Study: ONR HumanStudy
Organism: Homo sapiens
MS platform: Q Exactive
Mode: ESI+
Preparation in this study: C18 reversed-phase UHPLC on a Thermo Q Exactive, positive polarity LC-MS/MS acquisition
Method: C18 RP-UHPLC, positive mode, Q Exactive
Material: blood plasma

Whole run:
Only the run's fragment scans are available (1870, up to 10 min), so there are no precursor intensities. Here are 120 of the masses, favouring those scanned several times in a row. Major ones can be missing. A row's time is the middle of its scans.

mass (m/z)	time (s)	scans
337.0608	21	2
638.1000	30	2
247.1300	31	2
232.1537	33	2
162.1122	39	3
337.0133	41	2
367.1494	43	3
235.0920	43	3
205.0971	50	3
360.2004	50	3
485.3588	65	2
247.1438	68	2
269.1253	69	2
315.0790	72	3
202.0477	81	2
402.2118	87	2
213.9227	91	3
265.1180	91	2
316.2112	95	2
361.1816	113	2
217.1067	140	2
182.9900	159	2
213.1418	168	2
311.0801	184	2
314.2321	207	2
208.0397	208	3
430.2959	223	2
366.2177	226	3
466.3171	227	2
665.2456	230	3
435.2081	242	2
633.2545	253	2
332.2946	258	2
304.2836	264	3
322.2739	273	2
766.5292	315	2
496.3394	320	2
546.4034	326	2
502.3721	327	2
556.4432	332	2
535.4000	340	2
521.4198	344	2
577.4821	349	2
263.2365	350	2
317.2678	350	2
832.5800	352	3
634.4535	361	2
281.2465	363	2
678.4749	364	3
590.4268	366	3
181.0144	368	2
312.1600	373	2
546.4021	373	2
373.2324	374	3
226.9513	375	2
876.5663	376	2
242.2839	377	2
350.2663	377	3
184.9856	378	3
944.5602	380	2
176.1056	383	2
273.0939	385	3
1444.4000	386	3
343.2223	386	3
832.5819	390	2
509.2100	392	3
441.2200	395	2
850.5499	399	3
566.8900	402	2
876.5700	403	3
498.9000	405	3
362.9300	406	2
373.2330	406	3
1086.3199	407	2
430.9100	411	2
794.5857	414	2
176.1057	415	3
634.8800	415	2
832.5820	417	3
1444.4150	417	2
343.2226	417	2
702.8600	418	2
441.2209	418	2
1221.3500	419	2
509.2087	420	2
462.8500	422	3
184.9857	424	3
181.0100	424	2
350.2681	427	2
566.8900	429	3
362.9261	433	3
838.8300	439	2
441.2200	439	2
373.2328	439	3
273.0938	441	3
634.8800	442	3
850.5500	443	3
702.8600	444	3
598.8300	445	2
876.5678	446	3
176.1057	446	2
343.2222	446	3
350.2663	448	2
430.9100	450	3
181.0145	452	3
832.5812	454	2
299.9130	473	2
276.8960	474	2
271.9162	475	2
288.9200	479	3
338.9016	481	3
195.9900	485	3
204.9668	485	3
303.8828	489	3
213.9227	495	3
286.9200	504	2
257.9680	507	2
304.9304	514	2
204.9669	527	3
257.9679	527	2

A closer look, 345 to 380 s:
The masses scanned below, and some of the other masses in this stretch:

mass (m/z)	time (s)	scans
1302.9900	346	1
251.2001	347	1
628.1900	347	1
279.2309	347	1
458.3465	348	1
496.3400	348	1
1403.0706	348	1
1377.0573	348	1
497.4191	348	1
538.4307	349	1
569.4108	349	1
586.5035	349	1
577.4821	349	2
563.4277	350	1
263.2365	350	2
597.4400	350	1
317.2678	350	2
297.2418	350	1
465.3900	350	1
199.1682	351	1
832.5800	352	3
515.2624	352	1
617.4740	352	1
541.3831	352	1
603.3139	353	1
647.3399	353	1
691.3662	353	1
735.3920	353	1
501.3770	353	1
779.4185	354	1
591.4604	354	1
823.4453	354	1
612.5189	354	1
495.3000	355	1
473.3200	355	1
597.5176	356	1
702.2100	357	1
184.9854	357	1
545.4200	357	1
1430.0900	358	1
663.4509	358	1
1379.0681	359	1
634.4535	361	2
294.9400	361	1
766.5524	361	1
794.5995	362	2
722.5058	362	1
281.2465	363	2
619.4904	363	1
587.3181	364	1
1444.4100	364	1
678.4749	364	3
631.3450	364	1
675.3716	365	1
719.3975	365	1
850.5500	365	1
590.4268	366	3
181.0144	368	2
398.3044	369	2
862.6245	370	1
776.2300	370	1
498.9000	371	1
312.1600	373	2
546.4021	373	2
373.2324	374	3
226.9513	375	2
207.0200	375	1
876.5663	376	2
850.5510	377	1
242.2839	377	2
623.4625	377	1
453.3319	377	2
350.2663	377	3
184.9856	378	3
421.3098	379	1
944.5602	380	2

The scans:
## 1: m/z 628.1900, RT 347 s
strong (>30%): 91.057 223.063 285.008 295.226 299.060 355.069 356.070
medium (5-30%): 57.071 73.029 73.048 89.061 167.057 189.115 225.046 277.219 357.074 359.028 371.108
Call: Reads as siloxane background ion. (p = 0.95)

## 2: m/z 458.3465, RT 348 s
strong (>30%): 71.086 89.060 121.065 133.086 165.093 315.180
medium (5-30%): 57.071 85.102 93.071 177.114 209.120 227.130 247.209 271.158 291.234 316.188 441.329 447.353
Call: Ion C25H48NO6+, likely [M+NH4]+ of C25H44O6; structure open. (p = 0.97).
Annotated peaks:
315.180: C16H27O6+
209.120: C15H15N+•
121.065: C8H9O+
93.071: C7H9+
85.102: C6H13+
71.086: C5H11+
57.071: C4H9+
Ranked candidates for C25H44O6 [M+NH4]+:
0.28 CCCCCCC(C)(C)c1ccc(OCCOCCOCCOCCOCCO)cc1
0.14 CCCCCCCCCc1ccc(OCCOCCOCCOCCOCCO)cc1
0.58 something else

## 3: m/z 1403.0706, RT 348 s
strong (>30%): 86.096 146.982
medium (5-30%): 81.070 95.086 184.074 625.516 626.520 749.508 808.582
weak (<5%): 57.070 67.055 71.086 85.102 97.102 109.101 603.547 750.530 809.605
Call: By mass alone: 95.086 C7H11+, 86.096 C5H12N+, 81.070 C6H9+.

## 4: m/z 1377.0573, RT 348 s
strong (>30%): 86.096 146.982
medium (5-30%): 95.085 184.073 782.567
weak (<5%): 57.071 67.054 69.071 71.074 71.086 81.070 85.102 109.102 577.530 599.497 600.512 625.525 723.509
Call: By mass alone: 95.085 C7H11+, 86.096 C5H12N+.

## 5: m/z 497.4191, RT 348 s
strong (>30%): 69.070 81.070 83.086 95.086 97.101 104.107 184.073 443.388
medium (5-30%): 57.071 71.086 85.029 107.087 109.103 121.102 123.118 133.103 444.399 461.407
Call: Losses from the precursor: 3 H2O to 443.388. By mass alone: 104.107 C5H14NO+, 97.101 C7H13+, 95.086 C7H11+, 85.029 C4H5O2+, 83.086 C6H11+, 81.070 C6H9+, 71.086 C5H11+, 69.070 C5H9+, 57.071 C4H9+.

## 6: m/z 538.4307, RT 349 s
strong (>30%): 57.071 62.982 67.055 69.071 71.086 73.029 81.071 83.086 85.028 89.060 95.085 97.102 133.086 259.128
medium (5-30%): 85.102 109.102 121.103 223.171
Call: Ion C28H60NO8+, likely [M+NH4]+ of C28H56O8; structure open. This scan alone may not settle the call. (p = 0.77).
Annotated peaks:
109.102: C8H13+
97.102: C7H13+
95.085: C7H11+
85.102: C6H13+
85.028: C4H5O2+
83.086: C6H11+
81.071: C6H9+
73.029: C3H5O2+
71.086: C5H11+
69.071: C5H9+
67.055: C5H7+
57.071: C4H9+
Ranked candidates for C28H56O8 [M+NH4]+:
0.11 CCCCCCCCCCCCCCCC(=O)OCCOCCOCCOCCOCCOCCO
0.89 something else

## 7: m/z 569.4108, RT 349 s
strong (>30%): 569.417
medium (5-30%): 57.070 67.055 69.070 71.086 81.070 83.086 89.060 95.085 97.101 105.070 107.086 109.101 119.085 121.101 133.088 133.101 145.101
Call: By mass alone: 145.101 C11H13+, 133.101 C10H13+, 121.101 C9H13+, 119.085 C9H11+, 109.101 C8H13+, 107.086 C8H11+, 105.070 C8H9+, 97.101 C7H13+, 95.085 C7H11+, 89.060 C4H9O2+, 83.086 C6H11+, 81.070 C6H9+, 71.086 C5H11+, 69.070 C5H9+, 67.055 C5H7+, 57.070 C4H9+.

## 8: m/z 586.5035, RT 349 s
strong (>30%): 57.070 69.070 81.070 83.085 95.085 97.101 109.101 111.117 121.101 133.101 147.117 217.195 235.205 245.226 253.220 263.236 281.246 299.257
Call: Tentative composition C34H68NO6+. (p = 0.68).
Annotated peaks:
299.257: C18H35O3+
281.246: C18H33O2+
263.236: C18H31O+
245.226: C18H29+
235.205: C16H27O+
217.195: C16H25+
147.117: C11H15+
133.101: C10H13+
121.101: C9H13+
111.117: C8H15+
109.101: C8H13+
97.101: C7H13+
95.085: C7H11+
83.085: C6H11+
81.070: C6H9+
69.070: C5H9+
57.070: C4H9+

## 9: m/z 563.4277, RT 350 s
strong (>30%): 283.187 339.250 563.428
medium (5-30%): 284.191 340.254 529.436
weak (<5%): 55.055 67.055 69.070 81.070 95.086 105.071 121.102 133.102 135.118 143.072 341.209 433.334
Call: Tentative composition C32H60NaO6+. (p = 0.67).
Annotated peaks:
563.428: C32H60NaO6+ (precursor)
339.250: C18H36NaO4+
283.187: C14H28NaO4+
95.086: C7H11+
81.070: C6H9+

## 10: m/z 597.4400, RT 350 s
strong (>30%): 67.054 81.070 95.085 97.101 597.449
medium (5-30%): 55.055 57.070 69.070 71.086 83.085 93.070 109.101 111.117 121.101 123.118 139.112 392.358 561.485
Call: By mass alone: 121.101 C9H13+, 111.117 C8H15+, 109.101 C8H13+, 97.101 C7H13+, 95.085 C7H11+, 93.070 C7H9+, 83.085 C6H11+, 81.070 C6H9+, 71.086 C5H11+, 69.070 C5H9+, 67.054 C5H7+, 57.070 C4H9+, 55.055 C4H7+.

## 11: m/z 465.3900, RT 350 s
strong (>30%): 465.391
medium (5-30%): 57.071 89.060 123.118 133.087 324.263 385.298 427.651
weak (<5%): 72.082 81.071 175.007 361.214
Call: Ion C27H54NaO4+, likely [M+Na]+ of C27H54O4; structure open. (p = 0.87). Likely class: Fatty Acyls. This ion alone may not settle the call.
Annotated peaks:
465.391: C27H54NaO4+ (precursor)
81.071: C6H9+
57.071: C4H9+

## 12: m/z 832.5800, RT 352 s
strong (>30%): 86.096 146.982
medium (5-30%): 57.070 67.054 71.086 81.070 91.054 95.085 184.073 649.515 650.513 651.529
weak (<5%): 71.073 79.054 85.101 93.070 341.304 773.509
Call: Ion C46H84NNaO8P+, likely [M+Na]+ of C46H84NO8P; structure open. (p = 0.85). Likely class: Glycerophospholipids.
Annotated peaks:
773.509: C43H75NaO8P+ (C3H9N lost)
341.304: C21H41O3+
146.982: C2H5NaO4P+
95.085: C7H11+
93.070: C7H9+
91.054: C7H7+
86.096: C5H12N+
85.101: C6H13+
81.070: C6H9+
71.086: C5H11+
67.054: C5H7+
57.070: C4H9+

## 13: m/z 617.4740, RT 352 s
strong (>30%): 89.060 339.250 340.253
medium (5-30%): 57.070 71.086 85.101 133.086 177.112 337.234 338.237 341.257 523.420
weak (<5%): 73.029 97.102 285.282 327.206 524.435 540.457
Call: Tentative composition C36H66NaO6+. (p = 0.72).
Annotated peaks:
339.250: C18H36NaO4+
337.234: C18H34NaO4+
85.101: C6H13+
71.086: C5H11+
57.070: C4H9+

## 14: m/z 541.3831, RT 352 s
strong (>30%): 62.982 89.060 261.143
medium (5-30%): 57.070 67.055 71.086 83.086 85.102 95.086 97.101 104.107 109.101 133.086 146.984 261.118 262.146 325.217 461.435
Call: By mass alone: 109.101 C8H13+, 104.107 C5H14NO+, 97.101 C7H13+, 95.086 C7H11+, 89.060 C4H9O2+, 85.102 C6H13+, 83.086 C6H11+, 71.086 C5H11+, 67.055 C5H7+, 57.070 C4H9+.

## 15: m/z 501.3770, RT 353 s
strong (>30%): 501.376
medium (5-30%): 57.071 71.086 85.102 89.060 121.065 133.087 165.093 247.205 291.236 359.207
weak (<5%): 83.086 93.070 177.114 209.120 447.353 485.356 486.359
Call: Tentative composition C28H53O7+. This ion alone may not settle the call. (p = 0.73).
Annotated peaks:
501.376: C28H53O7+ (precursor)
359.207: C18H31O7+
247.205: C17H27O+
121.065: C8H9O+
93.070: C7H9+
85.102: C6H13+
83.086: C6H11+
71.086: C5H11+
57.071: C4H9+

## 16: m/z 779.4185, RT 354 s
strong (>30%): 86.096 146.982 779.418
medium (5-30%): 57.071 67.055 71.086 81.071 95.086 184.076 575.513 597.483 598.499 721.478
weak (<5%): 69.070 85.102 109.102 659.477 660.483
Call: By mass alone: 95.086 C7H11+, 86.096 C5H12N+, 81.071 C6H9+, 71.086 C5H11+, 67.055 C5H7+, 57.071 C4H9+.

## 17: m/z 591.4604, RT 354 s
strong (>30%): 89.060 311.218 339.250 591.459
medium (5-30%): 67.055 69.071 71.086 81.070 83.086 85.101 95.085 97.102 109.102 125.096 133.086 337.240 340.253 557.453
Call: Tentative composition C34H64NaO6+. The call may need more than this one scan. (p = 0.58).
Annotated peaks:
591.459: C34H64NaO6+ (precursor)
339.250: C18H36NaO4+
311.218: C16H32NaO4+
125.096: C8H13O+
109.102: C8H13+
97.102: C7H13+
95.085: C7H11+
85.101: C6H13+
83.086: C6H11+
81.070: C6H9+
71.086: C5H11+
69.071: C5H9+
67.055: C5H7+

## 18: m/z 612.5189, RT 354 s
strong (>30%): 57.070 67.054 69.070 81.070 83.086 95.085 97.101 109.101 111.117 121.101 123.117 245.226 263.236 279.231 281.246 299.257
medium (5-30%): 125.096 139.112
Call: Likely the lipid FA 36:3;O4 (C36H66O6, [M+NH4]+). (p = 0.80).
Annotated peaks:
299.257: C18H35O3+
281.246: C18H33O2+
279.231: C18H31O2+
263.236: C18H31O+
245.226: C18H29+
139.112: C9H15O+
125.096: C8H13O+
123.117: C9H15+
121.101: C9H13+
111.117: C8H15+
109.101: C8H13+
97.101: C7H13+
95.085: C7H11+
83.086: C6H11+
81.070: C6H9+
69.070: C5H9+
67.054: C5H7+
57.070: C4H9+

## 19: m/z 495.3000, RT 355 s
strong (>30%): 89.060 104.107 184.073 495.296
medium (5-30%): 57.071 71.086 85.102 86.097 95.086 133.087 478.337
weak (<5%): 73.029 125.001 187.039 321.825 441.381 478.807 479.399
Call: By mass alone: 104.107 C5H14NO+, 95.086 C7H11+, 89.060 C4H9O2+, 86.097 C5H12N+, 85.102 C6H13+, 71.086 C5H11+, 57.071 C4H9+.

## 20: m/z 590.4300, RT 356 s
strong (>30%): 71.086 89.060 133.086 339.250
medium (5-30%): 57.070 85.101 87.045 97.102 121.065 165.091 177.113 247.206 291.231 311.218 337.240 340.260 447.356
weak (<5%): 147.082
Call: Tentatively CCCCCCCCCc1ccc(OCCOCCOCCOCCOCCOCCOCCOCCO)cc1 or a related isomer (C31H56O9, [M+NH4]+). (p = 0.52).
Annotated peaks:
291.231: C19H31O2+
247.206: C17H27O+
165.091: C10H13O2+
121.065: C8H9O+
97.102: C7H13+
87.045: C4H7O2+
85.101: C6H13+
71.086: C5H11+
57.070: C4H9+
Ranked candidates for C31H56O9 [M+NH4]+:
0.42 CCCCCCCCCc1ccc(OCCOCCOCCOCCOCCOCCOCCOCCO)cc1
0.07 CCCCCCC(C)(C)c1ccc(OCCOCCOCCOCCOCCOCCOCCOCCO)cc1
0.03 CCC(C)CCC(CC)c1ccc(OCCOCCOCCOCCOCCOCCOCCOCCO)cc1
0.48 something else

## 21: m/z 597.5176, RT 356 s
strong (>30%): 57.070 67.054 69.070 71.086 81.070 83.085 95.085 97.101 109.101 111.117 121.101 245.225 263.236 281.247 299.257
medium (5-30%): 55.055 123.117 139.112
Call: Ranked ion formulas (unconfirmed): C35H69N2O5+, score 0.26. By mass alone: 123.117 C9H15+, 121.101 C9H13+, 111.117 C8H15+, 109.101 C8H13+, 97.101 C7H13+, 95.085 C7H11+, 83.085 C6H11+, 81.070 C6H9+, 71.086 C5H11+, 69.070 C5H9+, 67.054 C5H7+, 57.070 C4H9+, 55.055 C4H7+.

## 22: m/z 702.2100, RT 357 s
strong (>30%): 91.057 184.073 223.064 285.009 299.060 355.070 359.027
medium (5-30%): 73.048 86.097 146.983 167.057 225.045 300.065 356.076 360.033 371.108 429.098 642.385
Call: Reads as siloxane background ion. (p = 0.95)

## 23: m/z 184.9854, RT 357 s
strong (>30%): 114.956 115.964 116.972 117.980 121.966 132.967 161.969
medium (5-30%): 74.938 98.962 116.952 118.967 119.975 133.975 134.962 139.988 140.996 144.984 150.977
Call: Reads as inorganic or metal-containing ion. (p = 0.80)

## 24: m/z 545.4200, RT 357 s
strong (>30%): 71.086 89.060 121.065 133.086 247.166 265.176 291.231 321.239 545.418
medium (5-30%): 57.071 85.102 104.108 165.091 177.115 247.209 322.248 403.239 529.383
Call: Tentative composition C34H57O5+. (p = 0.54).
Annotated peaks:
545.418: C34H57O5+ (precursor)
291.231: C19H31O2+
165.091: C10H13O2+
121.065: C8H9O+
85.102: C6H13+
71.086: C5H11+
57.071: C4H9+

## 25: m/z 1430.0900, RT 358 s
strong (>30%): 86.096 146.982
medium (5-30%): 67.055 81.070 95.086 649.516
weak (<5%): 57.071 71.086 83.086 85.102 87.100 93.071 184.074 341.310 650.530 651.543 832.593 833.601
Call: By mass alone: 95.086 C7H11+, 86.096 C5H12N+, 81.070 C6H9+, 67.055 C5H7+.

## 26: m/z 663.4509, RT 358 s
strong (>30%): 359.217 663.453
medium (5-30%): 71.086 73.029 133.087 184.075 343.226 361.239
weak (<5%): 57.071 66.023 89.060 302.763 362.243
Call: By mass alone: 89.060 C4H9O2+, 73.029 C3H5O2+, 71.086 C5H11+, 57.071 C4H9+.

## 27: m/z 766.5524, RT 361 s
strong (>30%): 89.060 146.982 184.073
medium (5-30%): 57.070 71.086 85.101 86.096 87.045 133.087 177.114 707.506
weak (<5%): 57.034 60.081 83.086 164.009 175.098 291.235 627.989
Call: By mass alone: 89.060 C4H9O2+, 87.045 C4H7O2+, 86.096 C5H12N+, 85.101 C6H13+, 71.086 C5H11+, 57.070 C4H9+.

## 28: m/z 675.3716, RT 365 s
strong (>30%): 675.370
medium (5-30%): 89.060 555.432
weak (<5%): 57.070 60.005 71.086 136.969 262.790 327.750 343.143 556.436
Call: By mass alone: 89.060 C4H9O2+, 71.086 C5H11+, 57.070 C4H9+.

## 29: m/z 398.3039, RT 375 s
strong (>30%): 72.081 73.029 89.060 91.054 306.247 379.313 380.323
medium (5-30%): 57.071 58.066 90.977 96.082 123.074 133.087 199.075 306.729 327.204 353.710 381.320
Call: By mass alone: 96.082 C6H10N+, 91.054 C7H7+, 89.060 C4H9O2+, 73.029 C3H5O2+, 72.081 C4H10N+, 58.066 C3H8N+, 57.071 C4H9+.

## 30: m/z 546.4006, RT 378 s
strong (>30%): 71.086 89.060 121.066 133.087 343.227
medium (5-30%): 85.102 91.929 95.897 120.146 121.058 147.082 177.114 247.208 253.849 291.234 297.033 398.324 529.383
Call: By mass alone: 89.060 C4H9O2+, 85.102 C6H13+, 71.086 C5H11+.

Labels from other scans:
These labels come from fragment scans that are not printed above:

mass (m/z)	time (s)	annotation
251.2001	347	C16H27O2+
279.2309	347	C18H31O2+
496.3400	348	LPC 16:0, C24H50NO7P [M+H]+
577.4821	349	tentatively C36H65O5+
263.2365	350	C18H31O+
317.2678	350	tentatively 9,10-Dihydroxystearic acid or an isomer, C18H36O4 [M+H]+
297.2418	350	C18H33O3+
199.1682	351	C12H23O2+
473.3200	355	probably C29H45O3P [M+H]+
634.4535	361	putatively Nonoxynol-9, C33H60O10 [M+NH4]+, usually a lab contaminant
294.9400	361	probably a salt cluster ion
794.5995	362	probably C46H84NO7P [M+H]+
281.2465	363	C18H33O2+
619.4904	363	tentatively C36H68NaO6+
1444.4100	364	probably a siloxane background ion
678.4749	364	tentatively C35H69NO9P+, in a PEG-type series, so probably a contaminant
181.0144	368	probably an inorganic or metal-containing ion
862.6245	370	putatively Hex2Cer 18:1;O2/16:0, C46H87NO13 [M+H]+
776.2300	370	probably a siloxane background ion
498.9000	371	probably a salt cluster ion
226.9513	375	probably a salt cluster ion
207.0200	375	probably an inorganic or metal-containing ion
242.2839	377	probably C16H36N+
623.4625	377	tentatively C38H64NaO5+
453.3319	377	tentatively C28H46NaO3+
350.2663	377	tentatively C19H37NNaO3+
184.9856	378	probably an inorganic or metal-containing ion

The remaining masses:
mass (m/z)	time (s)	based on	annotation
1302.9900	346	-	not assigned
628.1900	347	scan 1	probably a siloxane background ion
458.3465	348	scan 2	probably C25H44O6 [M+NH4]+, in a PEG-type series, so probably a contaminant
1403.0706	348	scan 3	not assigned
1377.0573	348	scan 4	not assigned
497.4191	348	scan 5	not assigned
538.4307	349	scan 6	probably C28H56O8 [M+NH4]+
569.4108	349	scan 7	not assigned
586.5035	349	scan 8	tentatively C34H68NO6+
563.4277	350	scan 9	tentatively C32H60NaO6+
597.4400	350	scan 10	not assigned
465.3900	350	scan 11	probably C27H54O4 [M+Na]+
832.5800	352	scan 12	probably C46H84NO8P [M+Na]+
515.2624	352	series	likely an ethoxylated polymer, in a series 44.026 Da apart in neutral mass
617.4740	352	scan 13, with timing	probably [M+Na]+ of the molecule that gives 612.5189 (likely FA 36:3;O4)
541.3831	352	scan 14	not assigned
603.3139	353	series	likely an ethoxylated polymer, in a series 44.026 Da apart in neutral mass
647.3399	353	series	likely an ethoxylated polymer, in a series 44.026 Da apart in neutral mass
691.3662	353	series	likely an ethoxylated polymer, in a series 44.026 Da apart in neutral mass
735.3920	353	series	likely an ethoxylated polymer, in a series 44.026 Da apart in neutral mass
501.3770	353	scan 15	tentatively C28H53O7+
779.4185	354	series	likely an ethoxylated polymer, in a series 44.026 Da apart in neutral mass
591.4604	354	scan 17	tentatively C34H64NaO6+
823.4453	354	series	likely an ethoxylated polymer, in a series 44.026 Da apart in neutral mass
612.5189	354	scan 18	likely FA 36:3;O4, C36H66O6 [M+NH4]+
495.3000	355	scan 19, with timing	probably [M+Na]+ of the molecule that gives 473.3200 (C29H45O3P)
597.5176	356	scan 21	not assigned
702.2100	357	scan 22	probably a siloxane background ion
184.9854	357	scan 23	probably an inorganic or metal-containing ion
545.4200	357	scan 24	tentatively C34H57O5+
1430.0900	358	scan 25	not assigned
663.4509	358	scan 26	not assigned
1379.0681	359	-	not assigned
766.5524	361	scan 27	not assigned
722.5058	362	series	likely an ethoxylated polymer, in a series 44.026 Da apart in neutral mass
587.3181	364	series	likely an ethoxylated polymer, in a series 44.026 Da apart in neutral mass
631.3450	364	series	likely an ethoxylated polymer, in a series 44.026 Da apart in neutral mass
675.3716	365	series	likely an ethoxylated polymer, in a series 44.026 Da apart in neutral mass
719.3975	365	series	likely an ethoxylated polymer, in a series 44.026 Da apart in neutral mass
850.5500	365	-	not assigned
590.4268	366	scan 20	tentatively CCCCCCCCCc1ccc(OCCOCCOCCOCCOCCOCCOCCOCCO)cc1 or an isomer, C31H56O9 [M+NH4]+, usually a lab contaminant
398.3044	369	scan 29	not assigned
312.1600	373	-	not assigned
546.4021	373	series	likely an ethoxylated polymer, in a series 44.026 Da apart in neutral mass
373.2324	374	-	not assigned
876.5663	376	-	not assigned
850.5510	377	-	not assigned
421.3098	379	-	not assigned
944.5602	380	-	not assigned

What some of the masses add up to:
- At 354 s, 2 masses probably come from one molecule, likely FA 36:3;O4 (C36H66O6): 612.5189 [M+NH4]+ and 617.4740 [M+Na]+.
- At 355 s, 2 masses probably come from one molecule, C29H45O3P: 473.3200 [M+H]+ and 495.3000 [M+Na]+.